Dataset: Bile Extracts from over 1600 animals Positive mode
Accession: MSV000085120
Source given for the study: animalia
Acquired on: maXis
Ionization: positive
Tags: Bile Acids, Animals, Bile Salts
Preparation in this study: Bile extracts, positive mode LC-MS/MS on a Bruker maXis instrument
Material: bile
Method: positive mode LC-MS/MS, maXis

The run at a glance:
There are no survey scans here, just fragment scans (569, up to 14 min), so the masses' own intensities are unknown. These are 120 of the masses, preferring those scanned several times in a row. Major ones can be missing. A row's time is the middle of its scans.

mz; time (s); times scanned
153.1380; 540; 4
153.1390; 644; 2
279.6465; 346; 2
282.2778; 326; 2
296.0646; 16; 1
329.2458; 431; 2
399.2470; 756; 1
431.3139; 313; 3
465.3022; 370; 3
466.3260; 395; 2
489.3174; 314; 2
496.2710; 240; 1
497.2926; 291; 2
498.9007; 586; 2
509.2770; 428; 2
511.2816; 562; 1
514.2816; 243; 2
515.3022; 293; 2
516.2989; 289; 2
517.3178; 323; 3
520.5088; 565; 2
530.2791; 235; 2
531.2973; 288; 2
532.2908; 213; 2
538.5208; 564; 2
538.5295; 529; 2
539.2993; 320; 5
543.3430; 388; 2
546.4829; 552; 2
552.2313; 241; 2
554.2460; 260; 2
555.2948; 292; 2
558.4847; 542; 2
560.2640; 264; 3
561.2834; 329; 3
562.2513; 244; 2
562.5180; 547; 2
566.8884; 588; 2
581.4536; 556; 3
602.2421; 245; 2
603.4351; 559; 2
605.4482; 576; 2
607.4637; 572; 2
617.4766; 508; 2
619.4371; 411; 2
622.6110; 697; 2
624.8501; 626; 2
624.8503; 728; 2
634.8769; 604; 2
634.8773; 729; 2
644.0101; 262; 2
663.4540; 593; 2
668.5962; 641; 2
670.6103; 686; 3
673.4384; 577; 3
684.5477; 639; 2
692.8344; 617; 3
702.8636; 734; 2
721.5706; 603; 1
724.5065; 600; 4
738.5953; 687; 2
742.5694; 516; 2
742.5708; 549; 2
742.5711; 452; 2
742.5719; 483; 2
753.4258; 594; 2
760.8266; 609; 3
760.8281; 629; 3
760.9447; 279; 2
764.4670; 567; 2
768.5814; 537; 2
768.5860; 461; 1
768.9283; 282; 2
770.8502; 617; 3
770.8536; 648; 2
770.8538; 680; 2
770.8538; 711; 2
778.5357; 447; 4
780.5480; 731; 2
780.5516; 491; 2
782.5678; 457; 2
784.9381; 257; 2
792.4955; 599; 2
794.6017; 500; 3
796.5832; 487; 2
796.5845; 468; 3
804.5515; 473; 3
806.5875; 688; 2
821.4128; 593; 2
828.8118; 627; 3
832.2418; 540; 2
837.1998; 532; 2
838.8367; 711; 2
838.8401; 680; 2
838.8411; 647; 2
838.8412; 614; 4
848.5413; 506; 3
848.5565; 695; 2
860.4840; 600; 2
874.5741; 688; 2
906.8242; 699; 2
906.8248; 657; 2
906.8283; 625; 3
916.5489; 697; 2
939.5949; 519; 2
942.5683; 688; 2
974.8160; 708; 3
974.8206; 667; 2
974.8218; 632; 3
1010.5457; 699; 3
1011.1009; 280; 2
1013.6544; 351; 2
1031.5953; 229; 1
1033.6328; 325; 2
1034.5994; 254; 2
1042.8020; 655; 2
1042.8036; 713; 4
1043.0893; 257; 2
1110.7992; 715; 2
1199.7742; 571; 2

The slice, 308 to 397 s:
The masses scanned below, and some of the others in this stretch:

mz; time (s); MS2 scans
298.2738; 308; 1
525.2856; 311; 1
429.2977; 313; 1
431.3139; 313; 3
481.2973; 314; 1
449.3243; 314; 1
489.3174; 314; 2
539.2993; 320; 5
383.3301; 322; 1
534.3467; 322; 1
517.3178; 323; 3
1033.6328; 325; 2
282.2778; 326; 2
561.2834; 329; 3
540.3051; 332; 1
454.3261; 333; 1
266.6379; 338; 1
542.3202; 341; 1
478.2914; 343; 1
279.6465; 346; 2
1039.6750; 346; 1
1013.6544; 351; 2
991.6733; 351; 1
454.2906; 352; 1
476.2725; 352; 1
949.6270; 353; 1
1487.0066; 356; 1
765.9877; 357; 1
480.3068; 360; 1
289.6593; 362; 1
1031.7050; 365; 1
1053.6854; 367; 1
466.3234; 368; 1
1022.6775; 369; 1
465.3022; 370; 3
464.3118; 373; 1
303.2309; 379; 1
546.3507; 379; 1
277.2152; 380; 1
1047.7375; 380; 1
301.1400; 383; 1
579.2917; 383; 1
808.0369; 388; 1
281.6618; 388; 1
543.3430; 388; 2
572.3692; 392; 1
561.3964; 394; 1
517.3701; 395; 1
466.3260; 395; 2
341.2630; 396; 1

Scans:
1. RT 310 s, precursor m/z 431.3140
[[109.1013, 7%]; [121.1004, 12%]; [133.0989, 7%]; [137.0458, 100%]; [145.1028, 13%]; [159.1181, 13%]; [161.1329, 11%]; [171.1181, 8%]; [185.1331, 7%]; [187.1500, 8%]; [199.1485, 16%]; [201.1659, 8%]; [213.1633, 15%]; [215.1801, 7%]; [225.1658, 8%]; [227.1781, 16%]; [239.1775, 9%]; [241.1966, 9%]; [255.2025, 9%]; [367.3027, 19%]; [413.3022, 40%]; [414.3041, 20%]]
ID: Composition C27H43O4+; not identified further. Class: Steroids and steroid derivatives.
Assigned peaks:
  109.1013 C8H13+
  121.1004 C9H13+
  145.1028 C11H13+
  159.1181 C12H15+
  161.1329 C12H17+
  171.1181 C13H15+
  185.1331 C14H17+
  187.1500 C14H19+
  199.1485 C15H19+
  201.1659 C15H21+
  213.1633 C16H21+
  215.1801 C16H23+
  225.1658 C17H21+
  227.1781 C17H23+
  239.1775 C18H23+
  241.1966 C18H25+
  367.3027 C26H39O+ loss of CH2O2 + H2O
  413.3022 C27H41O3+ loss of H2O
Ranked candidates for C27H46O6 [M+H-2H2O]+:
  CC(CCCC(C)(O)C(=O)O)C1CCC2C3C(O)CC4CC(O)CCC4(C)C3CC(O)C12C, p=7%
  CC(CCCC(CO)C(=O)O)C1CCC2C3C(O)CC4CC(O)CCC4(C)C3CC(O)C12C, p=4%
  not listed, p=89%

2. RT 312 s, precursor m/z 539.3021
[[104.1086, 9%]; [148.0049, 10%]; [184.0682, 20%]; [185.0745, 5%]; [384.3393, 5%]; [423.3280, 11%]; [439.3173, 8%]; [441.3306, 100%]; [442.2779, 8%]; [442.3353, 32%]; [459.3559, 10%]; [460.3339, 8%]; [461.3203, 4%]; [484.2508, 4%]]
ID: Ion formula probably C27H48NaO7S+. This scan alone may not settle the call.
Assigned peaks:
  441.3306 C27H46NaO3+ loss of H2O4S
  461.3203 C26H46NaO5+ loss of CH2O2S

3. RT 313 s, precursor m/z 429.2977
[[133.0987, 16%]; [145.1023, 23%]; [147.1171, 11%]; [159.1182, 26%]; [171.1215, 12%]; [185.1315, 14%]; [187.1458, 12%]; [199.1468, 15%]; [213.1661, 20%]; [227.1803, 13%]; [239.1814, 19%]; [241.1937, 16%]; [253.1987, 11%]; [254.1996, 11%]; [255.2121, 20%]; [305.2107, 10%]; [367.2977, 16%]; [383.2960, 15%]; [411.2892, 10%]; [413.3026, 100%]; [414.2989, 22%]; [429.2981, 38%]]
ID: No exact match. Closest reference: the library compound, CC(CCCC(CO)C(=O)O)C1CCC2C3C(O)CC4CC(O)CCC4(C)C3CC(O)C12C ([M+H-2H2O]+ 431.3156), shifted by -2.0157 (-H2). 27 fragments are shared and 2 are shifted. That gives C27H41O4+. The scaffold is a hypothesis.
Assigned peaks:
  145.1023 C11H13+
  147.1171 C11H15+
  159.1182 C12H15+
  185.1315 C14H17+
  199.1468 C15H19+
  213.1661 C16H21+
  227.1803 C17H23+
  239.1814 C18H23+
  241.1937 C18H25+
  255.2121 C19H27+
  305.2107 C19H29O3+
  411.2892 C27H39O3+ loss of H2O
  429.2981 C27H41O4+ precursor

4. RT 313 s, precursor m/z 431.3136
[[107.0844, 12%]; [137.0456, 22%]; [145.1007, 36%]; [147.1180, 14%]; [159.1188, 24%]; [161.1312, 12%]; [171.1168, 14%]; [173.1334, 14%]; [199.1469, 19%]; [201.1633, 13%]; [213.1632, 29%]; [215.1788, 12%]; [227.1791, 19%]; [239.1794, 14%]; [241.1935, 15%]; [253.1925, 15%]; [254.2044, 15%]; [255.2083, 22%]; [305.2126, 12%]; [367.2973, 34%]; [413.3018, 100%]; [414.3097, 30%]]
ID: Composition C27H43O4+; not identified further. Class: Steroids and steroid derivatives.
Assigned peaks:
  107.0844 C8H11+
  145.1007 C11H13+
  147.1180 C11H15+
  161.1312 C12H17+
  171.1168 C13H15+
  173.1334 C13H17+
  199.1469 C15H19+
  201.1633 C15H21+
  213.1632 C16H21+
  215.1788 C16H23+
  227.1791 C17H23+
  239.1794 C18H23+
  241.1935 C18H25+
  253.1925 C19H25+
  255.2083 C19H27+
  305.2126 C19H29O3+
  367.2973 C26H39O+ loss of CH2O2 + H2O
  413.3018 C27H41O3+ loss of H2O

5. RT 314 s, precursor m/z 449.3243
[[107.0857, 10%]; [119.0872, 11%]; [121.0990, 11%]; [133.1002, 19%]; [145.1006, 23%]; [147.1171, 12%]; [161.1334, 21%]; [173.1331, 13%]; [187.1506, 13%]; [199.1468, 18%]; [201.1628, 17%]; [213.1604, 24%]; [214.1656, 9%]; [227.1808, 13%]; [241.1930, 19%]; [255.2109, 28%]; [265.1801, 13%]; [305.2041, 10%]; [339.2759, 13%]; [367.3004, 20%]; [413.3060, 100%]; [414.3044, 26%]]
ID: Composition C27H45O5+; not identified further. Class: Steroids and steroid derivatives.
Assigned peaks:
  107.0857 C8H11+
  119.0872 C9H11+
  133.1002 C10H13+
  145.1006 C11H13+
  147.1171 C11H15+
  161.1334 C12H17+
  173.1331 C13H17+
  199.1468 C15H19+
  201.1628 C15H21+
  227.1808 C17H23+
  241.1930 C18H25+
  255.2109 C19H27+
  265.1801 C16H25O3+
  367.3004 C26H39O+
  413.3060 C27H41O3+ loss of 2 H2O

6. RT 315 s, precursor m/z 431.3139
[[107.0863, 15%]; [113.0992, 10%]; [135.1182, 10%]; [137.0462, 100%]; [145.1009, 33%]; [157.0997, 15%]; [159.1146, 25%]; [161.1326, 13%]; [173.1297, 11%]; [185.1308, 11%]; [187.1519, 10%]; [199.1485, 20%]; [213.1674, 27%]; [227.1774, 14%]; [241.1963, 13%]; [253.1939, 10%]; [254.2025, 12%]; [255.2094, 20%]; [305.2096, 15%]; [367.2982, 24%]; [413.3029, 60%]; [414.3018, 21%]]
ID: Composition C27H43O4+; not identified further. Class: Steroids and steroid derivatives.
Assigned peaks:
  107.0863 C8H11+
  135.1182 C10H15+
  145.1009 C11H13+
  157.0997 C12H13+
  161.1326 C12H17+
  185.1308 C14H17+
  199.1485 C15H19+
  227.1774 C17H23+
  241.1963 C18H25+
  253.1939 C19H25+
  255.2094 C19H27+
  305.2096 C19H29O3+
  367.2982 C26H39O+ loss of CH2O2 + H2O
  413.3029 C27H41O3+ loss of H2O

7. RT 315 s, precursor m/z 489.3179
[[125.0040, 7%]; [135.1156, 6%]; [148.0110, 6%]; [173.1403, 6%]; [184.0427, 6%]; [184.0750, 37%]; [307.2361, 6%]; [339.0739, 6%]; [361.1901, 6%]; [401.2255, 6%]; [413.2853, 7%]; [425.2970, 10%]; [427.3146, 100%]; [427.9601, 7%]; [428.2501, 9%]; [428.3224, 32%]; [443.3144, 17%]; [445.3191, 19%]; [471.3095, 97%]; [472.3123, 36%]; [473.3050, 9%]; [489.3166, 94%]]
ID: Precursor loses H2O to 471.3095, CH2O2 to 443.3144. Tentative formulas, best first: C28H42N4NaO2+ 0.16.

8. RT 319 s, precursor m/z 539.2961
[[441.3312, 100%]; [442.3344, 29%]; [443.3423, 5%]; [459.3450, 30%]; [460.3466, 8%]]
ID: Ion C27H48NaO7S+, likely [M+Na]+ of C27H48O7S; structure open. Class: Steroids and steroid derivatives.
Assigned peaks:
  441.3312 C27H46NaO3+ loss of H2O4S
  459.3450 C27H48NaO4+ loss of SO3

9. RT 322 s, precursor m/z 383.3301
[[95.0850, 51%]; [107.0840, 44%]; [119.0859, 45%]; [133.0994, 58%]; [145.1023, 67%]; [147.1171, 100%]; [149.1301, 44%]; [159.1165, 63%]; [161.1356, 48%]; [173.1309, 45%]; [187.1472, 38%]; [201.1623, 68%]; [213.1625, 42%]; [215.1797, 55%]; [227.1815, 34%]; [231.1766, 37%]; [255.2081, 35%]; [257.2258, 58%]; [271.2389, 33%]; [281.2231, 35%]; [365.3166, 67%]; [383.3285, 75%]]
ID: Composition C27H43O+; not identified further. Class: Steroids and steroid derivatives.
Assigned peaks:
  95.0850 C7H11+
  107.0840 C8H11+
  119.0859 C9H11+
  133.0994 C10H13+
  145.1023 C11H13+
  147.1171 C11H15+
  159.1165 C12H15+
  173.1309 C13H17+
  187.1472 C14H19+
  201.1623 C15H21+
  213.1625 C16H21+
  215.1797 C16H23+
  227.1815 C17H23+
  231.1766 C16H23O+
  255.2081 C19H27+
  257.2258 C19H29+
  271.2389 C20H31+
  281.2231 C21H29+
  365.3166 C27H41+ loss of H2O
  383.3285 C27H43O+ precursor

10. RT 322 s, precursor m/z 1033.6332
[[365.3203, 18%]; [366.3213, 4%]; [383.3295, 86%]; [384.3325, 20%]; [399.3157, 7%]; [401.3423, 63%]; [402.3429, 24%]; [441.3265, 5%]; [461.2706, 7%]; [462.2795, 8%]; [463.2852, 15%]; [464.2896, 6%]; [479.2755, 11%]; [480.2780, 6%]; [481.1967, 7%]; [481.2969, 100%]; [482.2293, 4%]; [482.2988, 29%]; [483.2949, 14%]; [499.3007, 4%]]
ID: Ion formula probably C54H97O14S2+.
Assigned peaks:
  399.3157 C24H47S2+
  441.3265 C26H49OS2+

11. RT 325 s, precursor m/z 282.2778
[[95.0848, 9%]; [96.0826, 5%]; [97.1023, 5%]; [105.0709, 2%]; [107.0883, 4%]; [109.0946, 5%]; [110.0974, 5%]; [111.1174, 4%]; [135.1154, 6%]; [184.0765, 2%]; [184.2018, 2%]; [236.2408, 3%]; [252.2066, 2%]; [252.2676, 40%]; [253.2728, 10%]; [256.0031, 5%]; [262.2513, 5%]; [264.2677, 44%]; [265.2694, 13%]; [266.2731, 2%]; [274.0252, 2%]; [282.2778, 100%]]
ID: Composition C18H36NO+; not identified further.
Assigned peaks:
  95.0848 C7H11+
  96.0826 C6H10N+
  97.1023 C7H13+
  105.0709 C8H9+
  110.0974 C7H12N+
  111.1174 C8H15+
  135.1154 C10H15+
  252.2676 C17H34N+ loss of CH2O
  264.2677 C18H34N+ loss of H2O
  282.2778 C18H36NO+ precursor

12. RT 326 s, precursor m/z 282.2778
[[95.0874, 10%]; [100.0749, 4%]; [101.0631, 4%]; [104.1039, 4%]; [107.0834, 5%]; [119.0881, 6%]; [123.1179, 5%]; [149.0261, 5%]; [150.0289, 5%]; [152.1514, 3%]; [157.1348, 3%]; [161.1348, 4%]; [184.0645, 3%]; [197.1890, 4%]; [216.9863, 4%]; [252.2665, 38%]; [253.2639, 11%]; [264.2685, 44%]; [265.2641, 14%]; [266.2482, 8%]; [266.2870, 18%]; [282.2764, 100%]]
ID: Ion C18H36NO+, likely [M+H]+ of C18H35NO; structure open.
Assigned peaks:
  95.0874 C7H11+
  100.0749 C5H10NO+
  123.1179 C9H15+
  197.1890 C13H25O+ loss of C5H11N
  252.2665 C17H34N+ loss of CH2O
  264.2685 C18H34N+ loss of H2O
  266.2482 C17H32NO+ loss of CH4
  282.2764 C18H36NO+ precursor

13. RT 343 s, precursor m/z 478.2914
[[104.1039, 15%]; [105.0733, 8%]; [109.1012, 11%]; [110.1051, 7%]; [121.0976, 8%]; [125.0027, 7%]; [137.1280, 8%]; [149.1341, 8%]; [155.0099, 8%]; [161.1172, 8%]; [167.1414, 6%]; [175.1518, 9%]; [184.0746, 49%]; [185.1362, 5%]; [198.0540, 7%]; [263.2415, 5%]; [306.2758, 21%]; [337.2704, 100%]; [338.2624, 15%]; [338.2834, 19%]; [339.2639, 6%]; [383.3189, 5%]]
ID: Composition C23H45NO7P+; not identified further. Class: Glycerophospholipids.
Assigned peaks:
  109.1012 C8H13+
  149.1341 C11H17+
  155.0099 C3H8O5P+
  161.1172 C8H17O3+
  167.1414 C11H19O+
  306.2758 C20H36NO+
  337.2704 C21H37O3+
  338.2834 C17H41NO3P+
  383.3189 C23H43O4+ loss of H2NO3P

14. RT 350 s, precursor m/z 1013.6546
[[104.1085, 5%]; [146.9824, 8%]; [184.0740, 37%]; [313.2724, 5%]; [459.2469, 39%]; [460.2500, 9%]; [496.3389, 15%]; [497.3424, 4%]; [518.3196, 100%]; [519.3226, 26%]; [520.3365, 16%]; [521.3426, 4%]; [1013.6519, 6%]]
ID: Composition C48H100N2NaO14P2+; not identified further. Class: Glycerophospholipids.
Assigned peaks:
  104.1085 C5H14NO+
  1013.6519 C48H100N2NaO14P2+ precursor

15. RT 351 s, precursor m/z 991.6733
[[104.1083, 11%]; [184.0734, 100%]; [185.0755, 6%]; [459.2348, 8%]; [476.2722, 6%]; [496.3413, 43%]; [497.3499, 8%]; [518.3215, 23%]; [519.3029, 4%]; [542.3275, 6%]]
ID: Composition C48H101N2O14P2+; not identified further. Class: Glycerophospholipids.
Assigned peaks:
  104.1083 C5H14NO+
  184.0734 C5H15NO4P+

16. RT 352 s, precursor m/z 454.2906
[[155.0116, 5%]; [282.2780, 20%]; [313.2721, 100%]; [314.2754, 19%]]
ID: Lipid: LPE 16:0 (C21H44NO7P, [M+H]+).
Assigned peaks:
  282.2780 C18H36NO+
  313.2721 C19H37O3+

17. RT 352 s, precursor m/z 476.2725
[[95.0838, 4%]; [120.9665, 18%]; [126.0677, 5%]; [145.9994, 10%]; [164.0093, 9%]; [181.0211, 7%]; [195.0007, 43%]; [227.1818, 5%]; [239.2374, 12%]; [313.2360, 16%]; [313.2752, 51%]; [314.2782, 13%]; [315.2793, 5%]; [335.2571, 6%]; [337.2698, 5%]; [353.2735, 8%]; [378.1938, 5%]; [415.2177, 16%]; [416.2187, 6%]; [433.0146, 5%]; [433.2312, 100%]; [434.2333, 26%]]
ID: Elutes with scan 16, and together they fit one molecule, C21H44NO7P, as [M+H]+ there and [M+Na]+ here. Tentative: LPE 16:0 (C21H44NO7P, [M+Na]+). Class: lysophosphatidylethanolamine.
Assigned peaks:
  313.2752 C19H37O3+
  335.2571 C19H36NaO3+
  415.2177 C19H37NaO6P+ loss of C2H7NO
  433.2312 C19H39NaO7P+ loss of C2H5N

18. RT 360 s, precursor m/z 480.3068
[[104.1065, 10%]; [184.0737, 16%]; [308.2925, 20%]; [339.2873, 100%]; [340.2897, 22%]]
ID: Composition C23H47NO7P+; not identified further. Class: Glycerophospholipids.
Assigned peaks:
  104.1065 C5H14NO+
  308.2925 C20H38NO+
  339.2873 C21H39O3+

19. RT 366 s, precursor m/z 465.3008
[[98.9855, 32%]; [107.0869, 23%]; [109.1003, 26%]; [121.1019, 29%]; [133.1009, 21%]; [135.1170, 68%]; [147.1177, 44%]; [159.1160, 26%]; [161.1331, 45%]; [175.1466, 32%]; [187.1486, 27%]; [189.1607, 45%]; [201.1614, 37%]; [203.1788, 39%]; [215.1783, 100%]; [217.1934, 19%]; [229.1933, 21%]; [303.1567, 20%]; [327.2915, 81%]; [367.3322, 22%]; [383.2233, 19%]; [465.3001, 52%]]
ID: Level 3: related to the [M+H-2H2O]+ ion of 5beta-Cholestane-3alpha,7alpha,26-triol, CC(CO)CCCC(C)C1CCC2C3C(O)CC4CC(O)CCC4(C)C3CCC12C, with +O3S (+79.9568 Da). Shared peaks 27, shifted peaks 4. That gives C27H45O4S+. The scaffold is a hypothesis.
Assigned peaks:
  107.0869 C8H11+
  109.1003 C8H13+
  121.1019 C9H13+
  133.1009 C10H13+
  135.1170 C10H15+
  147.1177 C11H15+
  159.1160 C12H15+
  161.1331 C12H17+
  175.1466 C13H19+
  187.1486 C14H19+
  201.1614 C15H21+
  203.1788 C15H23+
  215.1783 C16H23+
  217.1934 C16H25+
  229.1933 C17H25+
  303.1567 C18H23O4+
  383.2233 C21H35O4S+ loss of C6H10
  465.3001 C27H45O4S+ precursor

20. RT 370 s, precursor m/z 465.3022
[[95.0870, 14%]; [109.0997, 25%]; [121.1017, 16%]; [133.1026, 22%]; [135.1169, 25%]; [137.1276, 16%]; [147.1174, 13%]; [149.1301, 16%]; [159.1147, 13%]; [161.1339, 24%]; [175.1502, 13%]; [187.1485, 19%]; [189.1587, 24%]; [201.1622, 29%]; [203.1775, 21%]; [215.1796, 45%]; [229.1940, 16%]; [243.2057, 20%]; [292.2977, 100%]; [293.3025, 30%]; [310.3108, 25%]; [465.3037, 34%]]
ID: Ion C27H45O4S+, likely [M+H-2H2O]+ of C27H48O6S; structure open. Class: Steroids and steroid derivatives. This scan alone may not settle the call.
Assigned peaks:
  95.0870 C7H11+
  109.0997 C8H13+
  121.1017 C9H13+
  133.1026 C10H13+
  135.1169 C10H15+
  147.1174 C11H15+
  187.1485 C14H19+
  201.1622 C15H21+
  203.1775 C15H23+
  215.1796 C16H23+
  229.1940 C17H25+
  465.3037 C27H45O4S+ precursor
Ranked candidates for C27H48O6S [M+H-2H2O]+:
  CC(CCCC(C)C1CCC2C3C(O)CC4CC(O)CCC4(C)C3CCC12C)COS(=O)(=O)O (in silico), p=8%
  CC(C)C(CCC(C)C1CCC2C3C(O)CC4CC(O)CCC4(C)C3CCC12C)OS(=O)(=O)O, p=7%
  not listed, p=85%

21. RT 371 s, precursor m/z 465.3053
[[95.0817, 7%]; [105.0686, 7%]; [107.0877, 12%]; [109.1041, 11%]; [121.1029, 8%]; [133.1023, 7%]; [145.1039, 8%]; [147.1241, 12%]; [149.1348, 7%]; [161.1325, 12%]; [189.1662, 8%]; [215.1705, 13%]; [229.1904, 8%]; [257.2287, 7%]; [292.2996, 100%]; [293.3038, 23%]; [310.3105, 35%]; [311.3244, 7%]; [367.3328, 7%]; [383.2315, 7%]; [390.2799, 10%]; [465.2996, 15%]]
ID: Composition C27H45O4S+; not identified further. This scan alone may not settle the call.

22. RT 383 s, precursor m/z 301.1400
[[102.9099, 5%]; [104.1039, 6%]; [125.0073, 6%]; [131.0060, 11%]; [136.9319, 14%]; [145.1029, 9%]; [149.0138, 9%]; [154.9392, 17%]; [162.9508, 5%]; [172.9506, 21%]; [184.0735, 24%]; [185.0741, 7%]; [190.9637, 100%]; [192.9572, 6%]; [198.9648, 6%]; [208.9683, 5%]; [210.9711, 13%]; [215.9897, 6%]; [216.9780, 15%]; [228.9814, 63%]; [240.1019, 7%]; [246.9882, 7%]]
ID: Ion formula probably C16H22NaO4+. Another ion of the same compound would help confirm this. Much of the strong signal is not assigned to this ion.

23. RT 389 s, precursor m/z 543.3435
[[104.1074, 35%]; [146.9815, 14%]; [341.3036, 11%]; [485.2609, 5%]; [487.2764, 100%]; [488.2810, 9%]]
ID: Tentatively the lipid LPS 18:0 (C24H48NO9P, [M+NH4]+). Another ion of the same compound would help confirm this.
Assigned peaks:
  104.1074 C5H14NO+
  341.3036 C21H41O3+
  485.2609 C20H42N2O9P+ loss of C4H10
  487.2764 C20H44N2O9P+ loss of C4H8

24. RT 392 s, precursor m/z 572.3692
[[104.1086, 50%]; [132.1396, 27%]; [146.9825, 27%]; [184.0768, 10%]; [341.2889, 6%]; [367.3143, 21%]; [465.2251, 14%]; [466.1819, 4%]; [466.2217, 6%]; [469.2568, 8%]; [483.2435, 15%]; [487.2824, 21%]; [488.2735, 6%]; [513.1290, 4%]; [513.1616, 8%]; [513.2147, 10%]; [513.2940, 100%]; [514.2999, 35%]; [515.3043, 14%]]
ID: Ion C28H56NNaO7P+, likely [M+Na]+ of C28H56NO7P; structure open. Class: Glycerophospholipids.
Assigned peaks:
  104.1086 C5H14NO+
  132.1396 C7H18NO+
  184.0768 C12H10NO+
  487.2824 C23H45NaO7P+ loss of C5H11N
  488.2735 C22H44NNaO7P+ loss of C6H12
  513.2940 C25H47NaO7P+ loss of C3H9N

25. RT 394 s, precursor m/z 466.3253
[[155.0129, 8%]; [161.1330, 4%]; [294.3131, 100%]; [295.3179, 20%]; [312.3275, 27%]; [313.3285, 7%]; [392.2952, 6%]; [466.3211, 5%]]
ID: Ion C23H49NO6P+, likely [M+H]+ of C23H48NO6P; structure open. Class: Glycerophospholipids.
Assigned peaks:
  161.1330 C12H17+
  294.3131 C20H40N+
  312.3275 C20H42NO+
  392.2952 C20H43NO4P+ loss of C3H6O2
Ranked candidates for C23H48NO6P [M+H]+:
  CCCCCCCCC=CCCCCCCCCNCCOP(=O)(O)OCC(O)CO (in silico), p=9%
  not listed, p=91%

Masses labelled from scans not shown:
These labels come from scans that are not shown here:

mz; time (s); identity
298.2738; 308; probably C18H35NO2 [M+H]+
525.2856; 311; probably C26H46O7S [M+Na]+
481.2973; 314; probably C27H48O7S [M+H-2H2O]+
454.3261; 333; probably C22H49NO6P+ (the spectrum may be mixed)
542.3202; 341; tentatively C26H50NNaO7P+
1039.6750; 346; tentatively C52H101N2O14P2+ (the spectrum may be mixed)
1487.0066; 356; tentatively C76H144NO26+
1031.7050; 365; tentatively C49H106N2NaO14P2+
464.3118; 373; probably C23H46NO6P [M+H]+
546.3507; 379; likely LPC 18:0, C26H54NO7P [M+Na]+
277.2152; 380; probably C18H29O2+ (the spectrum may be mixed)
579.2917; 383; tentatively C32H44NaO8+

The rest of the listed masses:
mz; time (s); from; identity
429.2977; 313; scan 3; C27H41O4+
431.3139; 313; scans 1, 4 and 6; C27H43O4+
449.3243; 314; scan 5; C27H45O5+
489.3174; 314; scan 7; unknown
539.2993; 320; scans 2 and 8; probably C27H48O7S [M+Na]+
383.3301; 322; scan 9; C27H43O+
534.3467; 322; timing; probably [M+NH4]+ of the molecule that gives 539.2993 (C27H48O7S)
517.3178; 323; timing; probably [M+H]+ of the molecule that gives 539.2993 (C27H48O7S)
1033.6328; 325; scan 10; tentatively C54H97O14S2+
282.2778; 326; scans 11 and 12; probably C18H35NO [M+H]+
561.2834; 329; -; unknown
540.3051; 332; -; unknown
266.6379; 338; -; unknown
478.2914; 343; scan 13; C23H45NO7P+
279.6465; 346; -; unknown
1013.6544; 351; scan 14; C48H100N2NaO14P2+
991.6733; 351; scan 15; C48H101N2O14P2+
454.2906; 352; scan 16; LPE 16:0, C21H44NO7P [M+H]+
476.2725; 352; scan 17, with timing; probably [M+Na]+ of the molecule that gives 454.2906 (LPE 16:0)
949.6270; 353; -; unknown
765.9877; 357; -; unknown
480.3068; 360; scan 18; C23H47NO7P+
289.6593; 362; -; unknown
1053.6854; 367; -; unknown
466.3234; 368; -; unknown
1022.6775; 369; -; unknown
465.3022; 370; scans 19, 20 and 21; probably C27H48O6S [M+H-2H2O]+
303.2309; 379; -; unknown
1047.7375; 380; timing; probably [2M+H]+ of the molecule that gives 546.3507 (likely LPC 18:0)
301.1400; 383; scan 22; tentatively C16H22NaO4+ (the spectrum may be mixed)
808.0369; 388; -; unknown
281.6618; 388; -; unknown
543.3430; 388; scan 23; tentatively LPS 18:0, C24H48NO9P [M+NH4]+
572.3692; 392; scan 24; probably C28H56NO7P [M+Na]+
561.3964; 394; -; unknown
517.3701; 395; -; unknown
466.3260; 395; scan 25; probably C23H48NO6P [M+H]+
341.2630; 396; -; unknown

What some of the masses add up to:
- At 320 s, 3 masses probably come from one molecule, C27H48O7S: 539.2993 [M+Na]+, 517.3178 [M+H]+ and 534.3467 [M+NH4]+.
- At 352 s, 2 masses probably come from one molecule, LPE 16:0 (C21H44NO7P): 454.2906 [M+H]+ and 476.2725 [M+Na]+.
- At 379 s, 2 masses probably come from one molecule, likely LPC 18:0 (C26H54NO7P): 546.3507 [M+Na]+ and 1047.7375 [2M+H]+.